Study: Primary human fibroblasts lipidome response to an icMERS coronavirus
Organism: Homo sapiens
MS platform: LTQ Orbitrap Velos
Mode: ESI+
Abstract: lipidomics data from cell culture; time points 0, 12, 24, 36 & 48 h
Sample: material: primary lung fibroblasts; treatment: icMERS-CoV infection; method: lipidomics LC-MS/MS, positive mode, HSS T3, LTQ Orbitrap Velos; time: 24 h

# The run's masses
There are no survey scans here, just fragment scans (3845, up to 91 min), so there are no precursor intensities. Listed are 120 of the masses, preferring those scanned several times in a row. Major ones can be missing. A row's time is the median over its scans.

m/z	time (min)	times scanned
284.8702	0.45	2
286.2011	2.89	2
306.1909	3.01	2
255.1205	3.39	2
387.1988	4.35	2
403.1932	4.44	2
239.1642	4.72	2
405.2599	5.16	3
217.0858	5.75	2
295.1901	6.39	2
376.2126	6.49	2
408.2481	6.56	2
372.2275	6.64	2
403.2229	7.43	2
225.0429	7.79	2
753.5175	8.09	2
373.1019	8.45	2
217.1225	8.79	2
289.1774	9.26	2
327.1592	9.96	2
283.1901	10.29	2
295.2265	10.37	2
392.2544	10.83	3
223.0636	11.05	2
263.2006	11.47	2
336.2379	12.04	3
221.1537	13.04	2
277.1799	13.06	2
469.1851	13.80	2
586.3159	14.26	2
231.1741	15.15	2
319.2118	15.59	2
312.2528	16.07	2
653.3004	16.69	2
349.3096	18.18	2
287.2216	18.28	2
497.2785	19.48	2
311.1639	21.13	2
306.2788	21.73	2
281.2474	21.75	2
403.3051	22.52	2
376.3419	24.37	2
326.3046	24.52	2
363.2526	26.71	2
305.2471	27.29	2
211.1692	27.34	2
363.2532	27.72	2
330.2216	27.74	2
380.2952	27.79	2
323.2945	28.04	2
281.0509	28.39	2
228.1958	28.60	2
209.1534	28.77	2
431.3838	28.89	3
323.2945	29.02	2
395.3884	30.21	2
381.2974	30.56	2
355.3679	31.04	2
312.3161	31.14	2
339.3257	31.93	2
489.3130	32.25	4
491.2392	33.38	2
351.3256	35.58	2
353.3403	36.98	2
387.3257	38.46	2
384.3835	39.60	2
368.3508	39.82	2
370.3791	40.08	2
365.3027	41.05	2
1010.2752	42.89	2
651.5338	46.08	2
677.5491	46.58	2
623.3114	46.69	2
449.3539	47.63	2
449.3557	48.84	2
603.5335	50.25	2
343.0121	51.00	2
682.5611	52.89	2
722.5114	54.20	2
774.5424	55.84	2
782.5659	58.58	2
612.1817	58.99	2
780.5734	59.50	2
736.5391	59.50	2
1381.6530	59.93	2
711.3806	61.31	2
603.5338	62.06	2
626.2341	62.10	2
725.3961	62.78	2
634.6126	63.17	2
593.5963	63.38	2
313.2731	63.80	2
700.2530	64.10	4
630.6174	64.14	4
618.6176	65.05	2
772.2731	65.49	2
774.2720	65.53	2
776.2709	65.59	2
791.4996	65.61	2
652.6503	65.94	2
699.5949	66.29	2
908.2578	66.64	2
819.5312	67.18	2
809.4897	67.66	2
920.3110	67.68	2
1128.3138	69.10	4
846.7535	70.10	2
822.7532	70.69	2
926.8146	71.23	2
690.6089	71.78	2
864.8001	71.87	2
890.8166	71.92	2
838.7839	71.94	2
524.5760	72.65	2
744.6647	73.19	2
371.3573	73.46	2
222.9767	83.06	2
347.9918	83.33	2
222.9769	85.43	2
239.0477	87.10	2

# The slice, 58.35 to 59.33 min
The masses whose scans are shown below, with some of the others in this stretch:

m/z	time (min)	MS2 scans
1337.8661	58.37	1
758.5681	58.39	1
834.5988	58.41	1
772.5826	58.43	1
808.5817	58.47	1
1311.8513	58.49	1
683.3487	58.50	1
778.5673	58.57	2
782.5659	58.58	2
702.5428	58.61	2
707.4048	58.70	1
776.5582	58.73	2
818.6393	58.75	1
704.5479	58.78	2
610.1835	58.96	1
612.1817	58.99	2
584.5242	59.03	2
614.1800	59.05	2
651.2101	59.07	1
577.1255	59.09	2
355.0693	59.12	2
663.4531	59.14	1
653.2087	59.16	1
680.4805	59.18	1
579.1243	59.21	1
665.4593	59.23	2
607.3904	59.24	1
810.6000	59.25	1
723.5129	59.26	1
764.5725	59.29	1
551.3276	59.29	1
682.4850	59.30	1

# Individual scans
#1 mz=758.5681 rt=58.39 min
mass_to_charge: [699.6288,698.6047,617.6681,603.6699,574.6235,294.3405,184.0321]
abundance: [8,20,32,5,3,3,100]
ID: Composition C42H81NO8P+; not identified further. This scan alone may not settle the call.

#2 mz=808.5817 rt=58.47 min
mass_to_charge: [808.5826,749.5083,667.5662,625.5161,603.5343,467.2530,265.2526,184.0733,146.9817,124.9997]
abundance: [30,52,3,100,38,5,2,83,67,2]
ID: Tentative composition C44H84NNaO8P+. Class: Glycerophospholipids.
Assigned peaks:
808.5826 precursor
749.5083 C41H75NaO8P+ (C3H9N lost)
467.2530 C23H41NaO6P+
146.9817 C2H5NaO4P+

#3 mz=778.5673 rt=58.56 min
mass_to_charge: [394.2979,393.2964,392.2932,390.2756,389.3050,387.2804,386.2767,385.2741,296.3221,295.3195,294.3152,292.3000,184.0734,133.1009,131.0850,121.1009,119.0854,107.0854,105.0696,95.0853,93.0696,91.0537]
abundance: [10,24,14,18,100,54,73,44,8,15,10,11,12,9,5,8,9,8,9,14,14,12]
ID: Fragments with one fitting formula: 133.1009 C10H13+, 131.0850 C10H11+, 121.1009 C9H13+, 119.0854 C9H11+, 107.0854 C8H11+, 105.0696 C8H9+, 95.0853 C7H11+, 93.0696 C7H9+, 91.0537 C7H7+.

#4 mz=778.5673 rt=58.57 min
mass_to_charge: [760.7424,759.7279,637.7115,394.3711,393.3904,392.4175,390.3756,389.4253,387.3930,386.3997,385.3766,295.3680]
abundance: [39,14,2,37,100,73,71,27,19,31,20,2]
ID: Tentative composition C45H79NO7P+. The selected precursor is its M+2 isotope peak.

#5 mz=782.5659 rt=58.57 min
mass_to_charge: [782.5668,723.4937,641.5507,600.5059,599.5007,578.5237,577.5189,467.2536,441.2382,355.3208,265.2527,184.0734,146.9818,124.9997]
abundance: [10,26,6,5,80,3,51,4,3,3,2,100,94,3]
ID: Composition C42H82NNaO8P+; not identified further. Class: Glycerophospholipids.
Assigned peaks:
782.5668 precursor
723.4937 C39H73NaO8P+ (C3H9N lost)
577.5189 C37H69O4+
467.2536 C23H41NaO6P+
146.9818 C2H5NaO4P+

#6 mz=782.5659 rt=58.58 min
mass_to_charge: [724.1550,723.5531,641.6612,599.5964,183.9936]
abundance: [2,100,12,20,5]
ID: Probably PC 34:1, C42H82NO8P, as [M+Na]+. This scan alone may not settle the call.
Assigned peaks:
599.5964 C38H79O4+

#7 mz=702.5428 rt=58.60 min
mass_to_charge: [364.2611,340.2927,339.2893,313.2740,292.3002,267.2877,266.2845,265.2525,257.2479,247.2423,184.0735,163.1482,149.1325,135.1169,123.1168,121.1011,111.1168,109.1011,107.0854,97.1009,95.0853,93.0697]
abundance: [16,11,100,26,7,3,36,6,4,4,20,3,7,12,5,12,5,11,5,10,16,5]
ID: Ion C39H77NO7P+, likely [M+H]+ of C39H76NO7P; structure open.
Assigned peaks:
364.2611 C18H39NO4P+
339.2893 C21H39O3+
313.2740 C19H37O3+
292.3002 C20H38N+
266.2845 C18H36N+
265.2525 C18H33O+
247.2423 C18H31+
184.0735 C5H15NO4P+
149.1325 C11H17+
135.1169 C10H15+
123.1168 C9H15+
121.1011 C9H13+
111.1168 C8H15+
109.1011 C8H13+
107.0854 C8H11+
97.1009 C7H13+
95.0853 C7H11+
93.0697 C7H9+

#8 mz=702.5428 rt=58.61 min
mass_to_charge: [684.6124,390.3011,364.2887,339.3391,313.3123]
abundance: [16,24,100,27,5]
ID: Composition C39H77NO7P+; not identified further. Class: Glycerophospholipids. This scan alone may not settle the call.

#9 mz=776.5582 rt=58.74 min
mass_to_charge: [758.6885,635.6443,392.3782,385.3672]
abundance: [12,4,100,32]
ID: Tentative composition C45H79NO7P+. Much of the strong signal is not assigned to this ion.

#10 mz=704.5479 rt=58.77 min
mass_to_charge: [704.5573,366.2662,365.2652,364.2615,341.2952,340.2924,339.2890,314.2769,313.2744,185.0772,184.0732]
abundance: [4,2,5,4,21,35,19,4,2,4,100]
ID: Tentative composition C39H77NO7P+. The selected precursor is its M+2 isotope peak.

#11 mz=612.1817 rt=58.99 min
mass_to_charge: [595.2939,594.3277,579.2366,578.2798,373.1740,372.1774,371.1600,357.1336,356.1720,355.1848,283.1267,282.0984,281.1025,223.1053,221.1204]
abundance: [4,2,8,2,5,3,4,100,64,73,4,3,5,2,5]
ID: Tentative formulas, best first: C29H30N3O12+ 0.09.

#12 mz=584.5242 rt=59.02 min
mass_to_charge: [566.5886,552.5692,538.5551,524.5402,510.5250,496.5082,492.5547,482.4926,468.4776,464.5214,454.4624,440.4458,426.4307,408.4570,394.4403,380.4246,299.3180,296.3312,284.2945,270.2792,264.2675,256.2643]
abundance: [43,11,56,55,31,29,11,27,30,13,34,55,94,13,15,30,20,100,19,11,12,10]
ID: Composition C35H70NO5+; not identified further. Class: Glycerolipids.
Assigned peaks:
510.5250 C33H68NO2+ (C2H2O3 lost)
496.5082 C32H66NO2+ (C3H4O3 lost)
482.4926 C31H64NO2+
468.4776 C30H62NO2+
454.4624 C29H60NO2+
440.4458 C28H58NO2+
426.4307 C27H56NO2+
408.4570 C28H58N+
394.4403 C27H56N+
380.4246 C26H54N+
296.3312 C20H42N+
284.2945 C18H38NO+
270.2792 C17H36NO+
264.2675 C18H34N+
256.2643 C16H34NO+

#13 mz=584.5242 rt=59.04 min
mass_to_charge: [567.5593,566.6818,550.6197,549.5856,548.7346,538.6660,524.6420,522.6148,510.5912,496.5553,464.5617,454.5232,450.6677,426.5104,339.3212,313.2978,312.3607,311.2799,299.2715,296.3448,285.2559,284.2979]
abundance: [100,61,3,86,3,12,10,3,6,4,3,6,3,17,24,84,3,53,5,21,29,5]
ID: Tentative composition C35H70NO5+. Much of the strong signal is not assigned to this ion.

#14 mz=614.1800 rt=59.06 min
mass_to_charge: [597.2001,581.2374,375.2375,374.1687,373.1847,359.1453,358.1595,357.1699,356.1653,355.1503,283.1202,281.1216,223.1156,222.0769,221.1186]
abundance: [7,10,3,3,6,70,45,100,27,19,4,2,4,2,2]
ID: Tentative formulas, best first: C29H32N3O10S+ 0.12.

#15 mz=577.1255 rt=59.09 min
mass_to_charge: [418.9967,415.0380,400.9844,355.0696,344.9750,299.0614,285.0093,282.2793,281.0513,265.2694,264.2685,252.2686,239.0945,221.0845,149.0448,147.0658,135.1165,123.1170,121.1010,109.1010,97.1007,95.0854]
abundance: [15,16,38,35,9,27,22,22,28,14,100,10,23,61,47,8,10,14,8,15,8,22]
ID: Fragments with one fitting formula: 135.1165 C10H15+, 123.1170 C9H15+, 121.1010 C9H13+, 109.1010 C8H13+, 97.1007 C7H13+, 95.0854 C7H11+.

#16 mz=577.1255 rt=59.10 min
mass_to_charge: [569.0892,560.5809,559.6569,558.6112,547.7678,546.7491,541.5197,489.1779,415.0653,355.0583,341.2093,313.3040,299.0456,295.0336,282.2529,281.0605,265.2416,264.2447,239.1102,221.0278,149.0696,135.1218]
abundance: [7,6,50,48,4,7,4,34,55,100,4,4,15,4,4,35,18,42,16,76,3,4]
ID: Reads as siloxane background ion. This scan alone may not settle the call.

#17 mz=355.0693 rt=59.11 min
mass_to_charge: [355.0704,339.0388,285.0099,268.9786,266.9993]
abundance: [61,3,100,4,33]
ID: Reads as siloxane background ion.

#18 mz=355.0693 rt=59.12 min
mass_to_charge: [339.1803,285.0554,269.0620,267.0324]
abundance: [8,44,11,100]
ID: Reads as siloxane background ion. This scan alone may not settle the call.

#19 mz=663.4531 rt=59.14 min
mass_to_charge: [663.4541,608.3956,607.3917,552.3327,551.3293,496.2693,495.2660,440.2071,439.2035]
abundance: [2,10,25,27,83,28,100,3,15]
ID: [M+H]+ of Tris(2,4-di-tert-butylphenyl)phosphate (C42H63O4P); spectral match. CC(C)(C)c1cc(C(C)(C)C)ccc1OP(=O)(Oc1ccc(C(C)(C)C)cc1C(C)(C)C)Oc1ccc(C(C)(C)C)cc1C(C)(C)C.
Assigned peaks:
663.4541 precursor
607.3917 C38H56O4P+ (C4H8 lost)
551.3293 C34H48O4P+
495.2660 C30H40O4P+
439.2035 C26H32O4P+

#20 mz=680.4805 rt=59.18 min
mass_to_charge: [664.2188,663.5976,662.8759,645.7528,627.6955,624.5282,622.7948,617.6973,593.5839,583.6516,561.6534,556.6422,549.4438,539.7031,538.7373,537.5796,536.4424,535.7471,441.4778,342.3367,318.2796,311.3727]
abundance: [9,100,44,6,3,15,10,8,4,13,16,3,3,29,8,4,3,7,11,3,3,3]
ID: Tentative composition C42H67NO4P+. This ion alone may not settle the call. Much of the strong signal is not assigned to this ion.

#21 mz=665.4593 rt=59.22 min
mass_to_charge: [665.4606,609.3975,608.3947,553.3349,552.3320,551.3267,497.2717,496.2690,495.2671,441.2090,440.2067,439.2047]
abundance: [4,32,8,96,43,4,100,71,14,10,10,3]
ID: Tentative composition C42H64O4P+. The selected precursor is its M+2 isotope peak.

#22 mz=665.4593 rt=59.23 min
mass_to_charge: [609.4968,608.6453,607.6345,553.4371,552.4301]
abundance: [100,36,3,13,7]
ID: Tentative composition C42H64O4P+. The selected precursor is its M+2 isotope peak.

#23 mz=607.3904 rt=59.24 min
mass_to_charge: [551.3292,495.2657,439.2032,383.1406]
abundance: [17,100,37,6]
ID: Ion C38H56O4P+, likely [M+H]+ of C38H55O4P; structure open. Class: Organic phosphoric acids and derivatives.
Possible structures for C38H55O4P [M+H]+ (probability):
CC(C)(C)c1ccc(OP(=O)(Oc2ccc(C(C)(C)C)cc2C(C)(C)C)Oc2ccc(C(C)(C)C)cc2C(C)(C)C)cc1 (in silico) 16%
(2-tert-butylphenyl) bis(2,4-ditert-butylphenyl) phosphate, CC(C)(C)c1ccc(OP(=O)(Oc2ccccc2C(C)(C)C)Oc2ccc(C(C)(C)C)cc2C(C)(C)C)c(C(C)(C)C)c1 4%
something else 80%
Assigned peaks:
551.3292 C34H48O4P+ (C4H8 lost)
495.2657 C30H40O4P+
439.2032 C26H32O4P+
383.1406 C22H24O4P+

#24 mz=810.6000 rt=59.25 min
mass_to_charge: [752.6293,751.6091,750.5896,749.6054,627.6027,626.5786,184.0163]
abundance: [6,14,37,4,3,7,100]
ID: Probably PC 38:4, C46H84NO8P, as [M+H]+.
Assigned peaks:
184.0163 C7H7NO3P+

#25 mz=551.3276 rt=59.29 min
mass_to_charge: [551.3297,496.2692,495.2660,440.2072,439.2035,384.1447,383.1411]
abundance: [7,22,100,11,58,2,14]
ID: Ion C34H48O4P+, likely [M+H]+ of C34H47O4P; structure open.
Possible structures for C34H47O4P [M+H]+ (probability):
bis(2,4-ditert-butylphenyl) phenyl phosphate, CC(C)(C)c1ccc(OP(=O)(Oc2ccccc2)Oc2ccc(C(C)(C)C)cc2C(C)(C)C)c(C(C)(C)C)c1 14%
CC(C)(C)c1ccc(OP(=O)(Oc2ccc(C(C)(C)C)cc2)Oc2ccc(C(C)(C)C)cc2C(C)(C)C)cc1 (in silico) 3%
something else 83%
Assigned peaks:
551.3297 precursor
495.2660 C30H40O4P+ (C4H8 lost)
439.2035 C26H32O4P+
383.1411 C22H24O4P+

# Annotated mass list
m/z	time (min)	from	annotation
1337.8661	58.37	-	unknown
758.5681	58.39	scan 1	probably C42H81NO8P+
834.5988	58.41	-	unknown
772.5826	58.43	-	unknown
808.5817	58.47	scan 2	tentatively C44H84NNaO8P+
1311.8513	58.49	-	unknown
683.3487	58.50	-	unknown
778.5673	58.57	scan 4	perhaps an isotope peak of C45H79NO7P+
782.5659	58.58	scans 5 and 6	likely PC 34:1, C42H82NO8P [M+Na]+
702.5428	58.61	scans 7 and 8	probably C39H76NO7P [M+H]+
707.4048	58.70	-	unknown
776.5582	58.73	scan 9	tentatively C45H79NO7P+ (the spectrum may be mixed)
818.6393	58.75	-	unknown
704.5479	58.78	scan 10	perhaps an isotope peak of C39H77NO7P+
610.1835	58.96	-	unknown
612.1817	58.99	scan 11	unknown
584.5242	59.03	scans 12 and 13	C35H70NO5+
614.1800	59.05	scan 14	unknown
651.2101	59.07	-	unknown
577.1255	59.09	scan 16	probably a siloxane background ion
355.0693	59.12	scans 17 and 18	probably a siloxane background ion
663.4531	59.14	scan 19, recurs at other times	putatively Tris(2,4-di-tert-butylphenyl)phosphate, C42H63O4P [M+H]+, usually a lab contaminant (perhaps background, or a peak's tail)
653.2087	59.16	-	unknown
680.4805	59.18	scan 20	tentatively C42H67NO4P+ (the spectrum may be mixed)
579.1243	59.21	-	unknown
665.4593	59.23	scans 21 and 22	perhaps an isotope peak of C42H64O4P+
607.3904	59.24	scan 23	probably C38H55O4P [M+H]+
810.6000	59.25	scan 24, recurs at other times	likely PC 38:4, C46H84NO8P [M+H]+ (perhaps background, or a peak's tail)
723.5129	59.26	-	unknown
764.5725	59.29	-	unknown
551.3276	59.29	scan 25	probably C34H47O4P [M+H]+
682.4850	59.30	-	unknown